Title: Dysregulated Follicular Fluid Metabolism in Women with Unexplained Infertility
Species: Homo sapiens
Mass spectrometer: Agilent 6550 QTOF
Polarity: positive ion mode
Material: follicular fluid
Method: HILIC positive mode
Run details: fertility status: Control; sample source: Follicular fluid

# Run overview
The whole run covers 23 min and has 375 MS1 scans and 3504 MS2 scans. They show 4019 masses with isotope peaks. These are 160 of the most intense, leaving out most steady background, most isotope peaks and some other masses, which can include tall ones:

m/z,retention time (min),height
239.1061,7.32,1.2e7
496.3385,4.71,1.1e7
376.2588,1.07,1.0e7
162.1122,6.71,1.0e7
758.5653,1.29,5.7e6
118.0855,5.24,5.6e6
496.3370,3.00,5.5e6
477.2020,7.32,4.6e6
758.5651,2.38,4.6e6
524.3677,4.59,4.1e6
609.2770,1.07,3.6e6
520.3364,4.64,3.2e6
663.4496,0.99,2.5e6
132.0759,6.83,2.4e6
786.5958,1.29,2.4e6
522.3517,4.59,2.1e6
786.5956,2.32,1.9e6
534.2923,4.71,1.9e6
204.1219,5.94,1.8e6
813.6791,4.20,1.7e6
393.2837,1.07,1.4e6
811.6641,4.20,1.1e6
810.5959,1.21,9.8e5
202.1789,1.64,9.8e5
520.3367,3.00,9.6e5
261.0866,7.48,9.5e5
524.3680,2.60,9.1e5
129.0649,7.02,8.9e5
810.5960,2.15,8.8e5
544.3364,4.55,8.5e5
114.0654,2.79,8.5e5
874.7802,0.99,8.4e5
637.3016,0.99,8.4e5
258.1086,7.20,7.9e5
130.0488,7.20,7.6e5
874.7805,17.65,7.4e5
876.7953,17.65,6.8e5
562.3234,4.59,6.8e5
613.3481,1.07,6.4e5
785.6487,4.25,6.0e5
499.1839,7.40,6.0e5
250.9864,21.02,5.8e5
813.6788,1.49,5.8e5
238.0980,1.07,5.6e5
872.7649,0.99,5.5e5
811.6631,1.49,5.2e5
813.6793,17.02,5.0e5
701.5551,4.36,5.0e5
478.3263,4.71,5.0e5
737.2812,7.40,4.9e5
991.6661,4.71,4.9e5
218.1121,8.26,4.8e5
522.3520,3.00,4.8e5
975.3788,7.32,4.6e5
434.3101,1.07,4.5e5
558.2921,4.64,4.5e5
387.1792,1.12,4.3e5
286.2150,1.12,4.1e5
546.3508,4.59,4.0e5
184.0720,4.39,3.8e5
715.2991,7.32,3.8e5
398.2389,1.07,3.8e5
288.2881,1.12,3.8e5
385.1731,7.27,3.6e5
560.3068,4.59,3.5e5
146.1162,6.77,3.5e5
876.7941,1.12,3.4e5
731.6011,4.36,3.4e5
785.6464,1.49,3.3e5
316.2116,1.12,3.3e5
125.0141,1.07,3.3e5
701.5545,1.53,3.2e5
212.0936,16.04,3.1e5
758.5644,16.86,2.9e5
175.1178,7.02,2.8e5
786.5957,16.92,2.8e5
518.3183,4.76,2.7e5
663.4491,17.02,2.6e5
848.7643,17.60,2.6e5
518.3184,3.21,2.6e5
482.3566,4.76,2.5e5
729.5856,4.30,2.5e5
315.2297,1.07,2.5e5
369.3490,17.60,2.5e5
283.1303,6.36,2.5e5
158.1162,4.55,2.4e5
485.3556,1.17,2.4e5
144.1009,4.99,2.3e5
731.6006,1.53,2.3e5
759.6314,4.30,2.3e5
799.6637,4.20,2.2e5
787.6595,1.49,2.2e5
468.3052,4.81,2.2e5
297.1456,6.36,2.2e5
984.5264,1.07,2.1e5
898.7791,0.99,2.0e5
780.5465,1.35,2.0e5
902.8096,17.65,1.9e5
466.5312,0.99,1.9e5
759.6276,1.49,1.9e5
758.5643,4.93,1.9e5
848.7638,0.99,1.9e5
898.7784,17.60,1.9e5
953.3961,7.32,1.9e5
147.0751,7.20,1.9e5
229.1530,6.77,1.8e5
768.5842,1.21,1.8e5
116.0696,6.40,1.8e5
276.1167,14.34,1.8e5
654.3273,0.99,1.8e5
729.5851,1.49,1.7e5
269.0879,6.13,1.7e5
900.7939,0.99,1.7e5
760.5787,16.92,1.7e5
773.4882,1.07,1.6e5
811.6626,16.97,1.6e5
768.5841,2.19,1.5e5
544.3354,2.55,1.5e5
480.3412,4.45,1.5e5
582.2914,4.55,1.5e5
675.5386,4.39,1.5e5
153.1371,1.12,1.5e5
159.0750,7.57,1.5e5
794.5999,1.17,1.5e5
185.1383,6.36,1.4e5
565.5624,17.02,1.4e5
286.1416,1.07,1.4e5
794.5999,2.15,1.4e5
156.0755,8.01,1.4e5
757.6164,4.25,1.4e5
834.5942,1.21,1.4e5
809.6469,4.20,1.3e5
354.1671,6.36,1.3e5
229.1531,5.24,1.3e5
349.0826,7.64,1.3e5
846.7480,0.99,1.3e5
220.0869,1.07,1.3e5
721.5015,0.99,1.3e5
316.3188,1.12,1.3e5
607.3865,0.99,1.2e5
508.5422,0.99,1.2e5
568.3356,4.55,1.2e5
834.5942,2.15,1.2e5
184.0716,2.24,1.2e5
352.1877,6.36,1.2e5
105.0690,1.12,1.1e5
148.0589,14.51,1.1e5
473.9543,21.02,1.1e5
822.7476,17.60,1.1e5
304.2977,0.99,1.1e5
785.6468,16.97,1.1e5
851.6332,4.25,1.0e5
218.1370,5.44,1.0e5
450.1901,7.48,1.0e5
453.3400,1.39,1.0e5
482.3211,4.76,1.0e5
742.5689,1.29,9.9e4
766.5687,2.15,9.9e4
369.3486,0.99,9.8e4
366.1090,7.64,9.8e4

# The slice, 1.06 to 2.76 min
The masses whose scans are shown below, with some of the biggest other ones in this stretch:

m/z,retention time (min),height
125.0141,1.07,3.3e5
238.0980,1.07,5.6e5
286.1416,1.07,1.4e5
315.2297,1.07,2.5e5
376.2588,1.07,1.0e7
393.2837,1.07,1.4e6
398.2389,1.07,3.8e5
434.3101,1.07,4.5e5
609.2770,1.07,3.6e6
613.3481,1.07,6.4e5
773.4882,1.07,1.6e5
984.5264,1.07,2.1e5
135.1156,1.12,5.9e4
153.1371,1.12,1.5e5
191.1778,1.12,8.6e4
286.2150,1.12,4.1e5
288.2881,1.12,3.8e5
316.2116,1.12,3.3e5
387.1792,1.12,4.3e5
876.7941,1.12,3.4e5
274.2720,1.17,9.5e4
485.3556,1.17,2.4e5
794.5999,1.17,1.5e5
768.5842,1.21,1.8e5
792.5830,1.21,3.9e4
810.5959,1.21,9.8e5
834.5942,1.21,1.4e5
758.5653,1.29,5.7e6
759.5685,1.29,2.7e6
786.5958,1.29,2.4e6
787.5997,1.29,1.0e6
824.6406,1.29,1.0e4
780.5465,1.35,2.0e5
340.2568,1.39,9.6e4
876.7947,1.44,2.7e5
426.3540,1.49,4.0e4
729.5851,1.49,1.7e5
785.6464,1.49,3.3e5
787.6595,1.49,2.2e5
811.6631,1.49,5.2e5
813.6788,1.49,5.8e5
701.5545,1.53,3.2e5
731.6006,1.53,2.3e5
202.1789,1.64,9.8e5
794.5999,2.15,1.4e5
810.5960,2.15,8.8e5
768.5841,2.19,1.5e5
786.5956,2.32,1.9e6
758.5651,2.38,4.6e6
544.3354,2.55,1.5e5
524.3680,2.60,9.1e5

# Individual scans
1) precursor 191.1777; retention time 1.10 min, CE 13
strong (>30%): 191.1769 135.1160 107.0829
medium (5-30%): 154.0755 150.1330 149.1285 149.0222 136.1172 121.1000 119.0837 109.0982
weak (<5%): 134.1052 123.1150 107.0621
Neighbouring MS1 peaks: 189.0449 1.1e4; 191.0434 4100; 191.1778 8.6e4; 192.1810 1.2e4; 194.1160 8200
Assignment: Ion formula C14H23+; adduct and structure open. This scan alone may not settle the call. Confidence 0.98.
Structure candidates for C14H24O [M+H-H2O]+, most likely first:
CC(C)=CC1(O)C2(C)CCC(C2)C1(C)C 0.08
2-methyl-4-(2,6,6-trimethylcyclohexen-1-yl)but-3-en-2-ol, CC1=C(C=CC(C)(C)O)C(C)(C)CCC1 0.04
1,2,3,3,5,6-hexamethylbicyclo[2.2.2]oct-5-en-2-ol, CC1=C(C)C2(C)CCC1C(C)(C)C2(C)O 0.03
something else 0.85
Peak assignments:
119.0837 C9H11+ loss of C5H12
121.1000 C9H13+ loss of C5H10
135.1160 C10H15+ loss of C4H8
191.1769 C14H23+ precursor

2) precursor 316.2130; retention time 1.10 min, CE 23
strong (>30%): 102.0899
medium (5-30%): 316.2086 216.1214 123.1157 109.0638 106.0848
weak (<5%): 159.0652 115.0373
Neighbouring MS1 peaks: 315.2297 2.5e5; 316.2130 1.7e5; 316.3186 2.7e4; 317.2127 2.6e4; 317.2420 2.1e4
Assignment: Fragments with one fitting formula: 123.1157 C9H15+, 109.0638 C7H9O+, 106.0848 C4H12NO2+.

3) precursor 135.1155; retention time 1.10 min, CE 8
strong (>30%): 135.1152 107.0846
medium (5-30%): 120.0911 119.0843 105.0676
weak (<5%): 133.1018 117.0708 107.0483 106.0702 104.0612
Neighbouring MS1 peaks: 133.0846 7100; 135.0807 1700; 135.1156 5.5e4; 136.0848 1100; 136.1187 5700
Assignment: Appears at about the same time as scan 1, whose fragments include this mass, so it may be a piece broken off in the ion source. Without that clue: Ion formula C10H15+; adduct and structure open. This scan alone may not settle the call. Confidence 0.98.
Structure candidates, most likely first:
Carveol, C=C(C)C1CC=C(C)C(O)C1 as [M+H-H2O]+ 0.11
Pinocarveol, C=C1C(O)CC2CC1C2(C)C as [M+H-H2O]+ 0.06
Myrtenol, CC1(C)C2CC=C(CO)C1C2 as [M+H-H2O]+ 0.06
p-Mentha-1,3,8-triene, C=C(C)C1=CC=C(C)CC1 as [M+H]+ 0.03
C=C(C)C1CCC(C)=CC1O as [M+H-H2O]+ 0.03
something else 0.71
Peak assignments:
107.0846 C8H11+ loss of C2H4
119.0843 C9H11+ loss of CH4
135.1152 C10H15+ precursor

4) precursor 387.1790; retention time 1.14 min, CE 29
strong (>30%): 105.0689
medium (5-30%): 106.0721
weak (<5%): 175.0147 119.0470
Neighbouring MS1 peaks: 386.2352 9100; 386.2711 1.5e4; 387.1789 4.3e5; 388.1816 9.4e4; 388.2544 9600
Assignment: [M+H]+ of C22H26O6; best candidate, uncertain: Cc1ccc(C2OC3COC(c4ccc(C)cc4)OC3C(C(O)CO)O2)cc1. Confidence 0.51.
Structure candidates for C22H26O6 [M+H]+, most likely first:
Cc1ccc(C2OC3COC(c4ccc(C)cc4)OC3C(C(O)CO)O2)cc1 0.51
Cc1ccc(C2OCC(C3OC(c4ccc(C)cc4)OC3C(O)CO)O2)cc1 0.05
Cc1ccc(C2OCC(C(O)C(O)C3COC(c4ccc(C)cc4)O3)O2)cc1 0.04
something else 0.40
Peak assignments:
105.0689 C8H9+

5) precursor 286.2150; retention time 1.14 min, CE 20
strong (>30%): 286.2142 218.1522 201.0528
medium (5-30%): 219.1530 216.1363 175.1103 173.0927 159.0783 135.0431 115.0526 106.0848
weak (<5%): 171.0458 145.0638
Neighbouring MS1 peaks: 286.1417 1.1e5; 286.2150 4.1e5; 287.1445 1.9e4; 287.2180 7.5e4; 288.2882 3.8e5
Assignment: [M+H]+ of C19H27NO, probably Pentazocine, CC(C)=CCN1CCC2(C)c3cc(O)ccc3CC1C2C. This scan alone may not settle the call. Confidence 0.70.
Structure candidates for C19H27NO [M+H]+, most likely first:
Pentazocine, CC(C)=CCN1CCC2(C)c3cc(O)ccc3CC1C2C 0.70
CC(C)=CCN1CCC2(C)c3cc(O)ccc3CCC2C1 0.03
CC(C)=CCN1CC(C)C2(C)CC1Cc1ccc(O)cc12 0.03
something else 0.24
Peak assignments:
115.0526 C9H7+ loss of C10H21NO
145.0638 C10H9O+ loss of C9H19N
159.0783 C11H11O+ loss of C8H17N
175.1103 C12H15O+ loss of C7H13N
216.1363 C14H18NO+ loss of C5H10
218.1522 C14H20NO+ loss of C5H8
286.2142 C19H28NO+ precursor

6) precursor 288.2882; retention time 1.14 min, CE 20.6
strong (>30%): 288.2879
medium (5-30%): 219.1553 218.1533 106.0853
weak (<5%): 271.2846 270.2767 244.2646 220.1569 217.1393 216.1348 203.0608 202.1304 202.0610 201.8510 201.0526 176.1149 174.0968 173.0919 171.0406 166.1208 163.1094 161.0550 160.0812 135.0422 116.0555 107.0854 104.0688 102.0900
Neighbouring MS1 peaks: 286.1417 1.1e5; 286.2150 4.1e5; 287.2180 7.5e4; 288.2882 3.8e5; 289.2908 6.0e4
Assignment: Ion formula C17H38NO2+; adduct and structure open. This scan alone may not settle the call.

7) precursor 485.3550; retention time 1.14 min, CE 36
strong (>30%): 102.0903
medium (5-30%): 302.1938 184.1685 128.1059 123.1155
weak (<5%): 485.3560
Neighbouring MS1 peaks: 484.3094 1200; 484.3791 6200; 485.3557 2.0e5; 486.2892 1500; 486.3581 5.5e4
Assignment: [M+H]+ of C26H48N2O6; a weak lead is CC1(C)CC(OC(=O)CCC(=O)OC2CC(C)(C)N(CCO)C(C)(C)C2)CC(C)(C)N1CCO or something close to it. Confidence 0.53. Class: Piperidines.
Structure candidates for C26H48N2O6 [M+H]+, most likely first:
CC1(C)CC(OC(=O)CCC(=O)OC2CC(C)(C)N(CCO)C(C)(C)C2)CC(C)(C)N1CCO 0.42
CCON1C(C)(C)CC(OC(=O)CCC(=O)OC2CC(C)(C)N(OCC)C(C)(C)C2)CC1(C)C 0.04
something else 0.54
Peak assignments:
102.0903 C5H12NO+
123.1155 C9H15+
128.1059 C7H14NO+
184.1685 C11H22NO+
302.1938 C15H28NO5+ loss of C11H21NO
485.3560 C26H49N2O6+ precursor

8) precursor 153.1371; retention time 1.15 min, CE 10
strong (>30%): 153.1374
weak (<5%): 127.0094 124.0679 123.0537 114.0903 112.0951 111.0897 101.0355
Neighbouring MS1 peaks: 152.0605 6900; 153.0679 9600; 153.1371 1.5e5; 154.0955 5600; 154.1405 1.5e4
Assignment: Ion formula C9H17N2+; adduct and structure open. This scan alone may not settle the call.

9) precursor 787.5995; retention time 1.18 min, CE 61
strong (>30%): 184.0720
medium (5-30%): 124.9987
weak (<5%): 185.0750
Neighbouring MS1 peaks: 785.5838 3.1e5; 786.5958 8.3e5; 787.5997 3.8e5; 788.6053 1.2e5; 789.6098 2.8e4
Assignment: Ion formula C44H85NO8P+; adduct and structure open. Confidence 0.91. Class: Glycerophospholipids. The selected precursor is its M+1 isotope peak.

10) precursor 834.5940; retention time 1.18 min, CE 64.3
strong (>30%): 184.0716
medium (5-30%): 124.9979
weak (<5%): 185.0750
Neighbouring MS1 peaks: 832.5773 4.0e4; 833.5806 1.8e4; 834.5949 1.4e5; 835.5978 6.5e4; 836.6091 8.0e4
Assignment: [M+H]+ of PC 40:6, C48H84NO8P. Confidence 0.97.
Peak assignments:
124.9979 C2H6O4P+
184.0716 C5H15NO4P+

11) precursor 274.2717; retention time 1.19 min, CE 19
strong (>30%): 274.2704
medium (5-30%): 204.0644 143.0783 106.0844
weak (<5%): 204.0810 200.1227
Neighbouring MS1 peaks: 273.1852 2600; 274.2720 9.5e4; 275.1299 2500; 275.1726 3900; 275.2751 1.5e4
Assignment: Ion formula probably C16H36NO2+. This scan alone may not settle the call.

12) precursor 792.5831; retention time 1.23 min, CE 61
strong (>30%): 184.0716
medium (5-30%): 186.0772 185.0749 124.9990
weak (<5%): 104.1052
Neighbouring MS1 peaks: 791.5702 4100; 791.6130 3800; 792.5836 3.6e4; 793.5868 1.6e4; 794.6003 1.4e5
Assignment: C46H83NO7P+; most likely C46H82NO7P as [M+H]+. No structure assigned. Confidence 0.87. Class: Glycerophospholipids.
Peak assignments:
124.9990 C2H6O4P+
184.0716 C5H15NO4P+

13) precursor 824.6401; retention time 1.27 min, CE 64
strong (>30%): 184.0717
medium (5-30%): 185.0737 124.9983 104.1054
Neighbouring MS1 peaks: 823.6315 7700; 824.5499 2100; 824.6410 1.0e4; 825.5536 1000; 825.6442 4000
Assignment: A weak lead: PC O-40:5, C48H88NO7P, [M+H]+. The selected precursor is its M+2 isotope peak. Confidence 0.54.

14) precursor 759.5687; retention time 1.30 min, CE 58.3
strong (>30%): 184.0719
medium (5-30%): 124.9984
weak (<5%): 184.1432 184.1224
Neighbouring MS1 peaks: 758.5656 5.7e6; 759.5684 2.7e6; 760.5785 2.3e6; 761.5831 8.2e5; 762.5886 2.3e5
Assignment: Likely the lipid PC 34:2 (C42H80NO8P, [M+H]+). The selected precursor is its M+1 isotope peak. Confidence 0.75.

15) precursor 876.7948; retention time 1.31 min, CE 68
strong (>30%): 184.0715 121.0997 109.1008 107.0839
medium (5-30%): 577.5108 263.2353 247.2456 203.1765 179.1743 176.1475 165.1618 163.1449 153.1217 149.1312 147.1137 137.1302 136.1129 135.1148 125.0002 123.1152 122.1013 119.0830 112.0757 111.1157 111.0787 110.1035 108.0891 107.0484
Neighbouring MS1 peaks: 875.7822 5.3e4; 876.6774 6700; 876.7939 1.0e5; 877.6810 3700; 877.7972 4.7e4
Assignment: Fragments with one fitting formula: 165.1618 C12H21+, 149.1312 C11H17+, 123.1152 C9H15+, 121.0997 C9H13+, 111.1157 C8H15+, 109.1008 C8H13+, 107.0484 C7H7O+.

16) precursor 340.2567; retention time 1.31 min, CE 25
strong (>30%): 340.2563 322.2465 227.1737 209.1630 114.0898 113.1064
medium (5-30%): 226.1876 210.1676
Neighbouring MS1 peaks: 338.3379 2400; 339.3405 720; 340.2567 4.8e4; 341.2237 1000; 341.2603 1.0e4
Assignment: [M+H]+ of C18H33N3O3; a weak lead is O=C1CCCCCNC(=O)CCCCCNC(=O)CCCCCN1 or something close to it. Confidence 0.52.
Structure candidates for C18H33N3O3 [M+H]+, most likely first:
O=C1CCCCCNC(=O)CCCCCNC(=O)CCCCCN1 0.42
something else 0.58
Peak assignments:
113.1064 C6H13N2+
114.0898 C6H12NO+
209.1630 C12H21N2O+ loss of C6H13NO2
227.1737 C12H23N2O2+ loss of C6H11NO
322.2465 C18H32N3O2+ loss of H2O
340.2563 C18H34N3O3+ precursor

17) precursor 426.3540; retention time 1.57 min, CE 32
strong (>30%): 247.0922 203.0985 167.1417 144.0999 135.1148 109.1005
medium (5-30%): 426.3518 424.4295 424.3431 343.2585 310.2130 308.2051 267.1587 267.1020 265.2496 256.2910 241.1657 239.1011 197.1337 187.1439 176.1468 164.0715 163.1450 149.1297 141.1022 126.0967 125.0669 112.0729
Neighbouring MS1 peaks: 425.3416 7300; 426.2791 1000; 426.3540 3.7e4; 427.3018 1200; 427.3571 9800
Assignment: Ion formula probably C25H48NO4+.

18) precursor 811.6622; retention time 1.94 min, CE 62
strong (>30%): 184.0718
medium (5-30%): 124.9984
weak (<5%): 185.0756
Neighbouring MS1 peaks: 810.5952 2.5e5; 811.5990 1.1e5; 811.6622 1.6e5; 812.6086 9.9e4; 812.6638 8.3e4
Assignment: A weak lead: SM 42:3;O2, C47H91N2O6P, [M+H]+. Confidence 0.57.
Peak assignments:
124.9984 C2H6O4P+
184.0718 C5H15NO4P+

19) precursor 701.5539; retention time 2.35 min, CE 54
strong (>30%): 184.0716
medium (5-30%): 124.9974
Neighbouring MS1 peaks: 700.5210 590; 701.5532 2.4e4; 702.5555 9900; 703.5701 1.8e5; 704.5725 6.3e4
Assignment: SM 34:2;O2, C39H77N2O6P, [M+H]+; sphingomyelin by its class-specific fragments.
Peak assignments:
124.9974 C4HN2O3+
184.0716 C5H15NO4P+

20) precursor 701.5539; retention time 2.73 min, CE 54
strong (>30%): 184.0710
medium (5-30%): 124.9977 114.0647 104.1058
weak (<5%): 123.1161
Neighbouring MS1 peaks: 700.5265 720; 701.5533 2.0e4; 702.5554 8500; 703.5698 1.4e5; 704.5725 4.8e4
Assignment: Fragments are those of a sphingomyelin. Mass fits SM 34:2;O2, C39H77N2O6P, as [M+H]+.
Peak assignments:
104.1058 C5H14NO+
123.1161 C9H15+
184.0710 C5H15NO4P+

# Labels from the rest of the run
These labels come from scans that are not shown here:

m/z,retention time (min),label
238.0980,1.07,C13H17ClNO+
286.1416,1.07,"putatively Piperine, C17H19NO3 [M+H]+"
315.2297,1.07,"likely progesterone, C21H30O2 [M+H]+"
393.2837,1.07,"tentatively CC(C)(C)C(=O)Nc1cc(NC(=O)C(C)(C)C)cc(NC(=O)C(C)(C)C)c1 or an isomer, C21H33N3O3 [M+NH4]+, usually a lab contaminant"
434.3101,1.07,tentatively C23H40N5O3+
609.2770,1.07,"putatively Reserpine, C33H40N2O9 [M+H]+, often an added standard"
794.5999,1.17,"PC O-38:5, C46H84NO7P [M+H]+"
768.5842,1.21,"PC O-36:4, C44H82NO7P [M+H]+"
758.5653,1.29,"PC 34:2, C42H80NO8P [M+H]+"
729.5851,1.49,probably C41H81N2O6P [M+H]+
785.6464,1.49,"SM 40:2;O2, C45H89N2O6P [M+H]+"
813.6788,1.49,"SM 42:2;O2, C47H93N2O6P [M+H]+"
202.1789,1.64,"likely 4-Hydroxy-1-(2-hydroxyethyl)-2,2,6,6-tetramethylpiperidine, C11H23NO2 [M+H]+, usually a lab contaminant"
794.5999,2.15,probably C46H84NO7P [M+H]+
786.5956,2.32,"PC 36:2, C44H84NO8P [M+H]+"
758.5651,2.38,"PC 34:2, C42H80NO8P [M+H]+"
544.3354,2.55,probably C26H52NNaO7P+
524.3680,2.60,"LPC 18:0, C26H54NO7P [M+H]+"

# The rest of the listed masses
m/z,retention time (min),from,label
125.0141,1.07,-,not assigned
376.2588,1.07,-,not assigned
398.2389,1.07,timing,"probably [M+Na]+ of the molecule that gives 393.2837 (C21H33N3O3), usually a lab contaminant"
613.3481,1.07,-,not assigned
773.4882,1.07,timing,"probably [2M+Na]+ of the molecule that gives 393.2837 (C21H33N3O3), usually a lab contaminant"
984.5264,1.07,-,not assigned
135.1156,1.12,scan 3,probably C10H15+
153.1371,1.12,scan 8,probably C9H17N2+
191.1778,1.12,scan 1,probably C14H23+
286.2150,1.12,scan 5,"likely Pentazocine, C19H27NO [M+H]+"
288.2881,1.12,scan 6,probably C17H38NO2+
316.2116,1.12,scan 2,not assigned
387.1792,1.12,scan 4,"tentatively Cc1ccc(C2OC3COC(c4ccc(C)cc4)OC3C(C(O)CO)O2)cc1, C22H26O6 [M+H]+"
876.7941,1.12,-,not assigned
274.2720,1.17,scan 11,tentatively C16H36NO2+
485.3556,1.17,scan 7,"tentatively CC1(C)CC(OC(=O)CCC(=O)OC2CC(C)(C)N(CCO)C(C)(C)C2)CC(C)(C)N1CCO or an isomer, C26H48N2O6 [M+H]+, usually a lab contaminant"
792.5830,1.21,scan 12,probably C46H82NO7P [M+H]+
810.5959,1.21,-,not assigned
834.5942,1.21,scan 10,"PC 40:6, C48H84NO8P [M+H]+"
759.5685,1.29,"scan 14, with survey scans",probably an isotope peak of 758.5653
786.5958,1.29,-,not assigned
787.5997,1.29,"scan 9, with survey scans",probably an isotope peak of 786.5958
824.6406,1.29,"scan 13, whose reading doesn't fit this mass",not assigned
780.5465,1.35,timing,probably [M+Na]+ of the molecule that gives 758.5653 (PC 34:2)
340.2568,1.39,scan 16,"tentatively O=C1CCCCCNC(=O)CCCCCNC(=O)CCCCCN1 or an isomer, C18H33N3O3 [M+H]+, usually a lab contaminant"
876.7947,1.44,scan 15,not assigned
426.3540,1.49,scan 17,tentatively C25H48NO4+
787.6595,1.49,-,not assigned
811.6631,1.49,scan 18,"tentatively SM 42:3;O2, C47H91N2O6P [M+H]+"
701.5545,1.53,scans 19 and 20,"SM 34:2;O2, C39H77N2O6P [M+H]+"
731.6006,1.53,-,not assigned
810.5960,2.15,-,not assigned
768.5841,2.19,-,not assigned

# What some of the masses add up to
- At 1.07 min, 3 masses probably come from one molecule, tentatively CC(C)(C)C(=O)Nc1cc(NC(=O)C(C)(C)C)cc(NC(=O)C(C)(C)C)c1 or an isomer (C21H33N3O3), usually a lab contaminant: 393.2837 [M+NH4]+, 398.2389 [M+Na]+ and 773.4882 [2M+Na]+.
- At 1.29 min, 2 masses probably come from one molecule, PC 34:2 (C42H80NO8P): 758.5653 [M+H]+ and 780.5465 [M+Na]+.